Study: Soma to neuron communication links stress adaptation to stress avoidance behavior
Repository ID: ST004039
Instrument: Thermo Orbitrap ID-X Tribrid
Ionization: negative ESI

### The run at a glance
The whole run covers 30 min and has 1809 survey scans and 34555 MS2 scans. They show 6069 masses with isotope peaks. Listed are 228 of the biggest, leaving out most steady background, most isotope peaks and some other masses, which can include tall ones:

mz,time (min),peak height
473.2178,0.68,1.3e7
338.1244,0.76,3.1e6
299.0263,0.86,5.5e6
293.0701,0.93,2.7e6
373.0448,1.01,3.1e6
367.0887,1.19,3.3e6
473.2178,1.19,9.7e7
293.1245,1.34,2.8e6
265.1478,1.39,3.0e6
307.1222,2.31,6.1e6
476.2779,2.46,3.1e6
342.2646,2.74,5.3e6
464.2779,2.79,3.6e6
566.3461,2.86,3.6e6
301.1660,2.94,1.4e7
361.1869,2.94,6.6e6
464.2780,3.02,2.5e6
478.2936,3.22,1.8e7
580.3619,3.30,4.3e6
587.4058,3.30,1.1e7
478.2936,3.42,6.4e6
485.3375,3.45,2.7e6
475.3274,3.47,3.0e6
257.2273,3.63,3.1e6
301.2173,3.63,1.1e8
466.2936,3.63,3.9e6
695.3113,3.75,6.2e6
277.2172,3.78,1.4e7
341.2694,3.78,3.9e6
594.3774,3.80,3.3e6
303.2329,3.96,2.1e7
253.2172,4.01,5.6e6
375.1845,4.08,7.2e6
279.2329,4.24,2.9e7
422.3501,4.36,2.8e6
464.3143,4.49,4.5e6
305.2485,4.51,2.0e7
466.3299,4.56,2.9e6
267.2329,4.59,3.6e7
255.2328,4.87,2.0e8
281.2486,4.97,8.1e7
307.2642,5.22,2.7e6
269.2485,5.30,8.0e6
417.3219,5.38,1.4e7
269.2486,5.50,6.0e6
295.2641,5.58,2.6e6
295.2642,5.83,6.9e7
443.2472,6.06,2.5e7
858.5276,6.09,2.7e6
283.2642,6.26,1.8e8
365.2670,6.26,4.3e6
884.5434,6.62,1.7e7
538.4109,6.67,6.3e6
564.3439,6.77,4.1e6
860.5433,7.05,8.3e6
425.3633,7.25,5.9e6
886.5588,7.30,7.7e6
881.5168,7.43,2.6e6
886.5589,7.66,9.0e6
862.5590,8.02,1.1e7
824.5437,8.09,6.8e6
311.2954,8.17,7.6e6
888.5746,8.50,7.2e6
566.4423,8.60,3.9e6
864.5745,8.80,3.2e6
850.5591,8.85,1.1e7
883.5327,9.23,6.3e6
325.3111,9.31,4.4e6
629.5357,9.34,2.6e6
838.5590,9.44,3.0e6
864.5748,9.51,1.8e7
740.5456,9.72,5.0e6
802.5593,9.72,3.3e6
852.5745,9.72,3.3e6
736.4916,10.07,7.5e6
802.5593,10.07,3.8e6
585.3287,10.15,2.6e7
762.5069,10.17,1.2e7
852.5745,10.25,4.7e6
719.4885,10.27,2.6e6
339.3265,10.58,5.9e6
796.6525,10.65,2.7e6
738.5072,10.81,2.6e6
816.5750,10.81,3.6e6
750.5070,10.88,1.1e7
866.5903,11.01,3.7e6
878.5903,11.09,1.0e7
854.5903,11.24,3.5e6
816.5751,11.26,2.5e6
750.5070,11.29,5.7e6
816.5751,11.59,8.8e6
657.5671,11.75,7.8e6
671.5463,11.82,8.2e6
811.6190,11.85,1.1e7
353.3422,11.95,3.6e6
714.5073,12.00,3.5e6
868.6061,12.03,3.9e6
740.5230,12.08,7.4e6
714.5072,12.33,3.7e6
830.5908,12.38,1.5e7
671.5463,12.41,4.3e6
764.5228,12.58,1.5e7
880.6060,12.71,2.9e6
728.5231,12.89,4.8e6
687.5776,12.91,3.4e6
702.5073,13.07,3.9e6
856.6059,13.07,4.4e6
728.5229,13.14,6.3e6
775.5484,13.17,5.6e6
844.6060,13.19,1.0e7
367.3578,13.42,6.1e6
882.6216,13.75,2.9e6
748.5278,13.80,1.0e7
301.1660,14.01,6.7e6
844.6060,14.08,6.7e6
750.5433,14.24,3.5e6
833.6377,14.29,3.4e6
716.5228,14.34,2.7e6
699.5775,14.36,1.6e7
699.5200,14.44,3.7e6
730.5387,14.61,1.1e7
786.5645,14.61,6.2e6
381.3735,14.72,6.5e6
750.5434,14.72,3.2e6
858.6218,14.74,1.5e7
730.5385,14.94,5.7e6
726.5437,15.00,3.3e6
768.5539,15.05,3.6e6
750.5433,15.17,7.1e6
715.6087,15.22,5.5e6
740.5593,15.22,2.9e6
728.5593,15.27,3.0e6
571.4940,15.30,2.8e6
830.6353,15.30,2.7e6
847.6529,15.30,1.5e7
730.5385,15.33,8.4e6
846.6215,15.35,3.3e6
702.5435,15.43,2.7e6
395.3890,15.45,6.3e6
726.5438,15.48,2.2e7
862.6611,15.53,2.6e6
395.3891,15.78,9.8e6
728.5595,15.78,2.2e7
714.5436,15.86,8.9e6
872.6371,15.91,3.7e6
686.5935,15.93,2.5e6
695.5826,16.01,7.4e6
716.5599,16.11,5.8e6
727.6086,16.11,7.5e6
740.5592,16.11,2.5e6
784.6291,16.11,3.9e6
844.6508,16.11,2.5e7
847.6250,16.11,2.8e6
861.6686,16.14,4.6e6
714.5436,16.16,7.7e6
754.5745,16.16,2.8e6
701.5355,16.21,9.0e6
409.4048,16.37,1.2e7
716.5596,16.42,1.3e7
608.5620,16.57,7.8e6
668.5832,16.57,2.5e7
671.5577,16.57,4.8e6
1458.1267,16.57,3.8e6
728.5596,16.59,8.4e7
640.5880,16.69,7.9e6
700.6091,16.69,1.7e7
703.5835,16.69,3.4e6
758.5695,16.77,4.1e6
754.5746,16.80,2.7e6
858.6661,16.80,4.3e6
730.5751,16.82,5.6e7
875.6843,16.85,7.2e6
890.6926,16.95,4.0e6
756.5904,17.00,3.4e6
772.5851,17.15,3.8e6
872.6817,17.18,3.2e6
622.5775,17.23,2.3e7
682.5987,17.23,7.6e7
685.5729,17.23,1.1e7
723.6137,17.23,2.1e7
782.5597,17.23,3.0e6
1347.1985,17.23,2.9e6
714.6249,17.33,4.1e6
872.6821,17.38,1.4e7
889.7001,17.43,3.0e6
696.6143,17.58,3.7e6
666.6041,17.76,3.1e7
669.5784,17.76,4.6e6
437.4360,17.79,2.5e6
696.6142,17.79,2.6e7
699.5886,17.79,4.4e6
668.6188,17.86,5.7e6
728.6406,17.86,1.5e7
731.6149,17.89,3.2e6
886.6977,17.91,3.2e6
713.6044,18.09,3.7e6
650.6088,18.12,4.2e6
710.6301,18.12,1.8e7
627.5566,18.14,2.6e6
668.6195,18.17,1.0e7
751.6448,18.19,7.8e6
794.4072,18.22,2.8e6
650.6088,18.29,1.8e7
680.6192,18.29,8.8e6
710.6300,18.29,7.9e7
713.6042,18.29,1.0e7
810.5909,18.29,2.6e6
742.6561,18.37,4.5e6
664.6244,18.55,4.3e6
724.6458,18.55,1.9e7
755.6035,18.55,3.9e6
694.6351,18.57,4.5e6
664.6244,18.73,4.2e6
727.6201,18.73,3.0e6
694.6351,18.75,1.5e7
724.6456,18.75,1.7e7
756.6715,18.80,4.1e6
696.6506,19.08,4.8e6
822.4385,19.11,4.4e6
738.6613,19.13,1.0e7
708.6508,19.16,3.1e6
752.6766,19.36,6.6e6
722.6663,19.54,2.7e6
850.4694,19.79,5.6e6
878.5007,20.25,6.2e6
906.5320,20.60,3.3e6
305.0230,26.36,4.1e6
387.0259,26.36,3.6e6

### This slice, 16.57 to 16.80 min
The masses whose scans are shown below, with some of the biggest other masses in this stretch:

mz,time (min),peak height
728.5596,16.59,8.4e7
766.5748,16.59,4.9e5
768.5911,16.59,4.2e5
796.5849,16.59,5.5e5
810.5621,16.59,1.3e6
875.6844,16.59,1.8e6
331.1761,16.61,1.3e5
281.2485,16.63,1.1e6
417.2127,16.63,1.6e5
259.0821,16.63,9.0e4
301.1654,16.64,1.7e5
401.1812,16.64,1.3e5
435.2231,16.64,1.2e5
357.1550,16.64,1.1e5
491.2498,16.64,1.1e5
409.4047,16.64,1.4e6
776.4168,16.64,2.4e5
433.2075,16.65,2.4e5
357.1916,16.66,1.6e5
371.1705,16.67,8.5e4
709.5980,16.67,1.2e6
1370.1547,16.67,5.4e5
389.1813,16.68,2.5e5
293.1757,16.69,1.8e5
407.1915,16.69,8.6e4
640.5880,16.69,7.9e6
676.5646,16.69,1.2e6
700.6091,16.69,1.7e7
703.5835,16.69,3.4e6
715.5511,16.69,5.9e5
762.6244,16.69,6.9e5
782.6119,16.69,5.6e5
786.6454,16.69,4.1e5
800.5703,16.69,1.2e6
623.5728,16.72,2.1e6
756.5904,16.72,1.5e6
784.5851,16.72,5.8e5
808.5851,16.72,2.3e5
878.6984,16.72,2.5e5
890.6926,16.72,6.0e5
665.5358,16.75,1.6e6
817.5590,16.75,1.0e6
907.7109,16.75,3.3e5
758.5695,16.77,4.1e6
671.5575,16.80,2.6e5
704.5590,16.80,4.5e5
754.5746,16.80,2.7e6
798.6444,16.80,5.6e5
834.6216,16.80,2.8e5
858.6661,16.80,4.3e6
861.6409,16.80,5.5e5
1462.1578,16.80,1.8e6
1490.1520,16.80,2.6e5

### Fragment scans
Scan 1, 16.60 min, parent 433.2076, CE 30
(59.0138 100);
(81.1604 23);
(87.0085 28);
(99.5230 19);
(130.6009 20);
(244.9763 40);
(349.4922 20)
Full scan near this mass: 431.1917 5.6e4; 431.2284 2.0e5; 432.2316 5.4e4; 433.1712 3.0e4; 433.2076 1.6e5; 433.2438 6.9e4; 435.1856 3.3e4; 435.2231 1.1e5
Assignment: Tentative composition C20H33O10-. A better scan would help confirm this. (p = 0.83).
Peaks:
59.0138: C2H3O2-
87.0085: C3H3O3-

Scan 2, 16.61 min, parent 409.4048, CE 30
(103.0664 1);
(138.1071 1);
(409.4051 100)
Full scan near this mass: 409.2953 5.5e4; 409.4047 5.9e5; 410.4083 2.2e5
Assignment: The ion is C27H53O2-. A better scan would help confirm this.

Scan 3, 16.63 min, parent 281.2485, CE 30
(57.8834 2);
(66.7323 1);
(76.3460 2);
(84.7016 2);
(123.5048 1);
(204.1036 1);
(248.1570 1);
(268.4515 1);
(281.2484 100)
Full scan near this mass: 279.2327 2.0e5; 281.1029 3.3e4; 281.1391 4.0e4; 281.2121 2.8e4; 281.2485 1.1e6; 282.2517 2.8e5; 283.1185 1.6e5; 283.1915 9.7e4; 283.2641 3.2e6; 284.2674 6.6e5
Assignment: Tentative composition C18H33O2-. A better scan would help confirm this.

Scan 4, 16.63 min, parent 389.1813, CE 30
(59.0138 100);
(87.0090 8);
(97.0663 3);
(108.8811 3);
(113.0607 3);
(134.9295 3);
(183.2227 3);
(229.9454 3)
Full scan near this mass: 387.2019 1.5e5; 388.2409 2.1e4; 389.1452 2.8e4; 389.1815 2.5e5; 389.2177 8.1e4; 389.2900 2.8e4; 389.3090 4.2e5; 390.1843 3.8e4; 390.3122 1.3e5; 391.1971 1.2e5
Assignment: The ion is C18H29O9-. (p = 0.98).
Peaks:
59.0138: C2H3O2-
87.0090: C3H3O3-

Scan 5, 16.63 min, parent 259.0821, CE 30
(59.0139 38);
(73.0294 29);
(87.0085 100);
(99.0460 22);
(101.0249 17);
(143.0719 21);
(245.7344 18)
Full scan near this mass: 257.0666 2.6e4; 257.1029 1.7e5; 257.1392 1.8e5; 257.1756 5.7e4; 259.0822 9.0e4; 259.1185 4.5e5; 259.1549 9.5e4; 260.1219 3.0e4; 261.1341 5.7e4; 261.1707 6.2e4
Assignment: The ion is C11H15O7-. (p = 0.99).
Peaks:
59.0139: C2H3O2-
73.0294: C3H5O2- (C8H10O5 lost)
87.0085: C3H3O3- (C8H12O4 lost)
99.0460: C5H7O2- (C6H8O5 lost)
101.0249: C4H5O3- (C7H10O4 lost)
143.0719: C7H11O3- (C4H4O4 lost)

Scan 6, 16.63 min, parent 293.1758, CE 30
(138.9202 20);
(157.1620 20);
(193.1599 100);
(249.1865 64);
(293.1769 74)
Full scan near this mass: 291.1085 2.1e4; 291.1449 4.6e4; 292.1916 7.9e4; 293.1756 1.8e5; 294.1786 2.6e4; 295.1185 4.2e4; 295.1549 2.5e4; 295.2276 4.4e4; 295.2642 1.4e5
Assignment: Ion C17H25O4-, likely [M-H]- of C17H26O4; structure open. (p = 0.77).
Peaks:
193.1599: C13H21O- (C4H4O3 lost)
249.1865: C16H25O2- (CO2 lost)
293.1769: C17H25O4- (precursor)

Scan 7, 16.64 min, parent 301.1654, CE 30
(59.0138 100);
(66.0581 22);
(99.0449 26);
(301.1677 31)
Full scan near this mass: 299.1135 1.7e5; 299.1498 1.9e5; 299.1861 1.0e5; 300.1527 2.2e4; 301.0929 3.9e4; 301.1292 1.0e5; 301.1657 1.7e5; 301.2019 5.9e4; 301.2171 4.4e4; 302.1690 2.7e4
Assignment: The ion is C15H25O6-. (p = 0.99).
Peaks:
59.0138: C2H3O2-
99.0449: C5H7O2-
301.1677: C15H25O6- (precursor)

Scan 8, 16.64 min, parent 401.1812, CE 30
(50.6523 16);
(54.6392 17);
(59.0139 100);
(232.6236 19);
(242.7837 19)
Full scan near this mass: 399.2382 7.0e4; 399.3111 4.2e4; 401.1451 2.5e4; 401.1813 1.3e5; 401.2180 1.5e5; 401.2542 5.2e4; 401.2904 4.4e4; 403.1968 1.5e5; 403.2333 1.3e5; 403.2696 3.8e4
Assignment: Tentative composition C19H29O9-. (p = 0.60) The spectrum may be mixed.
Peaks:
59.0139: C2H3O2-

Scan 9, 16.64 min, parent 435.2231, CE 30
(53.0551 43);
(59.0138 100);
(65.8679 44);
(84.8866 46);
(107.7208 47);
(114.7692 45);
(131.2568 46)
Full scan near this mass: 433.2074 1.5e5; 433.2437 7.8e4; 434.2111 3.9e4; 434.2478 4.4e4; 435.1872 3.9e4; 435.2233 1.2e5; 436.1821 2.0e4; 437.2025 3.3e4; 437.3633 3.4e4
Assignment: Tentative composition C20H35O10-. Some main peaks are unassigned, so the spectrum may be mixed.

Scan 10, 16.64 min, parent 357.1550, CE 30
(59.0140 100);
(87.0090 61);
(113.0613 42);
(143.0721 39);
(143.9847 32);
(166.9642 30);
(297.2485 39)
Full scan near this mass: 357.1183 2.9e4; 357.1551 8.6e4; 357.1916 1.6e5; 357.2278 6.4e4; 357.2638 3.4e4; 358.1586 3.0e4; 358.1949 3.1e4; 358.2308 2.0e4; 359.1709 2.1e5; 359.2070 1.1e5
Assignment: The ion is C17H25O8-. (p = 0.96).
Peaks:
59.0140: C2H3O2-
87.0090: C3H3O3-
113.0613: C6H9O2-
143.0721: C7H11O3-

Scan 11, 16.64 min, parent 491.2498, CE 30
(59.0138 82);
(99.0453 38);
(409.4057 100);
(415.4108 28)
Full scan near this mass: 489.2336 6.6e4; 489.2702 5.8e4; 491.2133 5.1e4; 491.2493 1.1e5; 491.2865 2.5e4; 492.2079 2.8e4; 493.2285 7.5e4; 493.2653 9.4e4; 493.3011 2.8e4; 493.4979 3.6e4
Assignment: Tentative composition C23H39O11-. This ion alone may not settle the call.

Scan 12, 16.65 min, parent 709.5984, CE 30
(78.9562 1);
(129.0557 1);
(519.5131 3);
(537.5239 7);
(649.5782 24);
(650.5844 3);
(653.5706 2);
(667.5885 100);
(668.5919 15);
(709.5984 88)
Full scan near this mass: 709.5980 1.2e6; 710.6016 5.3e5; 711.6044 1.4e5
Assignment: The ion is C43H81O7-. (p = 0.98).
Peaks:
537.5239: C35H69O3- (C8H12O4 lost)
649.5782: C41H77O5- (C2H4O2 lost)
667.5885: C41H79O6- (C2H2O lost)
709.5984: C43H81O7- (precursor)

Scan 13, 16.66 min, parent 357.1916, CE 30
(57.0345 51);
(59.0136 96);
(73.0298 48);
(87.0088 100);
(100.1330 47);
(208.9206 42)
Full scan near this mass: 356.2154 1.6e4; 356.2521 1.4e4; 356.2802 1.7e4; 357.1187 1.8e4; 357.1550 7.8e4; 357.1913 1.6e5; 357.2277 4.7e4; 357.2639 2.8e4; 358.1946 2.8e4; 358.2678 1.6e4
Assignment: The ion is C18H29O7-. (p = 0.99).
Peaks:
57.0345: C3H5O-
59.0136: C2H3O2-
73.0298: C3H5O2-
87.0088: C3H3O3-

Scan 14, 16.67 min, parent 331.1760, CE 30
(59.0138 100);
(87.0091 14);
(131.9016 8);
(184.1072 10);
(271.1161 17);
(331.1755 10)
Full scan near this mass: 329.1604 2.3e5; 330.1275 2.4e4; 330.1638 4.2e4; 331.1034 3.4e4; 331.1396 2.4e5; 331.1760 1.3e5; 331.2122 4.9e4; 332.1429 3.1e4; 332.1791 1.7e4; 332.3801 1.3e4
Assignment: The ion is C16H27O7-. (p = 0.98).
Peaks:
59.0138: C2H3O2-
87.0091: C3H3O3-
331.1755: C16H27O7- (precursor)

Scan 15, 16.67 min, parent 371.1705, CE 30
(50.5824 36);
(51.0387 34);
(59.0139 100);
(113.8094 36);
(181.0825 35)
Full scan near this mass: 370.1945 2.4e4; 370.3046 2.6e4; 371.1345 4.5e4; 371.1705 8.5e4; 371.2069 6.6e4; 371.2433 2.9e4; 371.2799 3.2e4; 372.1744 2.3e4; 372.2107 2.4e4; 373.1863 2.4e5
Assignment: Tentative composition C18H27O8-. Some main peaks are unassigned, so the spectrum may be mixed. The spectrum may be mixed.

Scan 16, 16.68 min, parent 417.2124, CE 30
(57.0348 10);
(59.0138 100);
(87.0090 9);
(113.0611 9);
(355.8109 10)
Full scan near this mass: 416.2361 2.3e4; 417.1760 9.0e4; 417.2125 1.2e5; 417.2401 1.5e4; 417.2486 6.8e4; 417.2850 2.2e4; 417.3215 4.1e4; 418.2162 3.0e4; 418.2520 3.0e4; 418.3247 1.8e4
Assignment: The ion is C20H33O9-. (p = 0.97).
Peaks:
57.0348: C3H5O-
59.0138: C2H3O2-
87.0090: C3H3O3-
113.0611: C6H9O2-

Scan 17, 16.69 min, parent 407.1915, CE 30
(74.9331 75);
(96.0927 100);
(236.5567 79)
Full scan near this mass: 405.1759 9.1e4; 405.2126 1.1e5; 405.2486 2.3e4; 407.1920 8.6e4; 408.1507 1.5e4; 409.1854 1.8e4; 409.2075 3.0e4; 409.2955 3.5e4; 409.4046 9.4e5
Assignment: Tentative composition C18H31O10-. A better scan would help confirm this. Some main peaks are unassigned, so the spectrum may be mixed.

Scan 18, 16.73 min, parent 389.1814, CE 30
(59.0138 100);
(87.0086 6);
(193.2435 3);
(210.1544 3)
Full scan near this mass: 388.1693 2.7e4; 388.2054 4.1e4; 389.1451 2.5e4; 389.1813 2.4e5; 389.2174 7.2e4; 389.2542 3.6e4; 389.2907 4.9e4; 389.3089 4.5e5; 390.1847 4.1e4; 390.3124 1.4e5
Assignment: The ion is C18H29O9-. (p = 0.95).
Peaks:
59.0138: C2H3O2-
87.0086: C3H3O3-

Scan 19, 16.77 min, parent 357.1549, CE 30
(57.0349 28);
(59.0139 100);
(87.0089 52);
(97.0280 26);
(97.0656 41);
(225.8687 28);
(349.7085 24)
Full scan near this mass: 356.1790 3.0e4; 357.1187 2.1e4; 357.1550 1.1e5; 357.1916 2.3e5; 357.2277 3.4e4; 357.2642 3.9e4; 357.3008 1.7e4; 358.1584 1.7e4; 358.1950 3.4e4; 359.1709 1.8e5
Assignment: Tentative composition C17H25O8-. (p = 0.62) The spectrum may be mixed.
Peaks:
57.0349: C3H5O-
59.0139: C2H3O2-
87.0089: C3H3O3-
97.0656: C6H9O-

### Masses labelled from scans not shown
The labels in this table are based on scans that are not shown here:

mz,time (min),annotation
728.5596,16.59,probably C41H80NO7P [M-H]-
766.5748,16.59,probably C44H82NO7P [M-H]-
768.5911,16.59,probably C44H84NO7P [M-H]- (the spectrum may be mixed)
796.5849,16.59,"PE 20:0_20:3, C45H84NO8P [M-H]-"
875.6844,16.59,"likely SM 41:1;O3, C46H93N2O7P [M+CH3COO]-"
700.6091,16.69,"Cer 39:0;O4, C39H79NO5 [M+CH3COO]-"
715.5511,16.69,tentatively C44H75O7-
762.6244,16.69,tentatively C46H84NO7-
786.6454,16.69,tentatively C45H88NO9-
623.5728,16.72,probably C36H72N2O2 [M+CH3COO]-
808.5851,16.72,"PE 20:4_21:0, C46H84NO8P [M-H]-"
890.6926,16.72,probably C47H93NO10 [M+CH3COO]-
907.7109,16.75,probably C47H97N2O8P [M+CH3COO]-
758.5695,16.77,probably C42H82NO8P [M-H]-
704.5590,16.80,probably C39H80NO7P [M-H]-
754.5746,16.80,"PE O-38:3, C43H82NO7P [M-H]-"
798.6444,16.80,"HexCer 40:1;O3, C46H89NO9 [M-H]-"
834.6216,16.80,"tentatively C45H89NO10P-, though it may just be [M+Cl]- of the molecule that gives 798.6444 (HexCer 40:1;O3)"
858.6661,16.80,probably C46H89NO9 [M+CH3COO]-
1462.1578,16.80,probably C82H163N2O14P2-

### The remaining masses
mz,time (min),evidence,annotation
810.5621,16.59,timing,probably [M-H+CH3COONa]- of the molecule that gives 728.5596 (C41H80NO7P)
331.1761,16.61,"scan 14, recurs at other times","C16H27O7- (perhaps background, or a peak's tail)"
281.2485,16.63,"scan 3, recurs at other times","tentatively C18H33O2- (perhaps background, or a peak's tail)"
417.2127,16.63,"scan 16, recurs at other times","C20H33O9- (perhaps background, or a peak's tail)"
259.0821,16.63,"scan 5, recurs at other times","C11H15O7- (perhaps background, or a peak's tail)"
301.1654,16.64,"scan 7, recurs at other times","C15H25O6- (perhaps background, or a peak's tail)"
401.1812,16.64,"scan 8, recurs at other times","tentatively C19H29O9- (the spectrum may be mixed) (perhaps background, or a peak's tail)"
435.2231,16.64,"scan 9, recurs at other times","tentatively C20H35O10- (the spectrum may be mixed) (perhaps background, or a peak's tail)"
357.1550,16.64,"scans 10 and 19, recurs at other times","C17H25O8- (perhaps background, or a peak's tail)"
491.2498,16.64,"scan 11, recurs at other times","tentatively C23H39O11- (perhaps background, or a peak's tail)"
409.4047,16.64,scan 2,probably C27H53O2-
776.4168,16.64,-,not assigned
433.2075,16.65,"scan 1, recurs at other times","tentatively C20H33O10- (perhaps background, or a peak's tail)"
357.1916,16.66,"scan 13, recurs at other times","C18H29O7- (perhaps background, or a peak's tail)"
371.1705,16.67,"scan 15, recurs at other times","tentatively C18H27O8- (the spectrum may be mixed) (perhaps background, or a peak's tail)"
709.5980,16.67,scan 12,C43H81O7-
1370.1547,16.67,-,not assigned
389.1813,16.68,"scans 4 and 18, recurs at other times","C18H29O9- (perhaps background, or a peak's tail)"
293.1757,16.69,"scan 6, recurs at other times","probably C17H26O4 [M-H]- (perhaps background, or a peak's tail)"
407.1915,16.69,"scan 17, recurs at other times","tentatively C18H31O10- (the spectrum may be mixed) (perhaps background, or a peak's tail)"
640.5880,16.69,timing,probably [M-H]- of the molecule that gives 700.6091 (Cer 39:0;O4)
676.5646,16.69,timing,probably [M+Cl]- of the molecule that gives 700.6091 (Cer 39:0;O4)
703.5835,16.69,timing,probably [M+NO3]- of the molecule that gives 700.6091 (Cer 39:0;O4)
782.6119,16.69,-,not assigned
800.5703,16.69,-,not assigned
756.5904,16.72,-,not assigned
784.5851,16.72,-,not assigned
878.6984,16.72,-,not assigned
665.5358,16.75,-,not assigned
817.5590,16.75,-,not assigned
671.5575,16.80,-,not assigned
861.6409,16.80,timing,probably [M+NO3]- of the molecule that gives 798.6444 (HexCer 40:1;O3)
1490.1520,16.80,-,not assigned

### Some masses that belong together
- At 16.59 min, 2 masses probably come from one molecule, C41H80NO7P: 728.5596 [M-H]- and 810.5621 [M-H+CH3COONa]-.
- At 16.69 min, 4 masses probably come from one molecule, Cer 39:0;O4 (C39H79NO5): 700.6091 [M+CH3COO]-, 640.5880 [M-H]-, 676.5646 [M+Cl]- and 703.5835 [M+NO3]-.
- At 16.80 min, 2 masses probably come from one molecule, HexCer 40:1;O3 (C46H89NO9): 798.6444 [M-H]- and 861.6409 [M+NO3]-.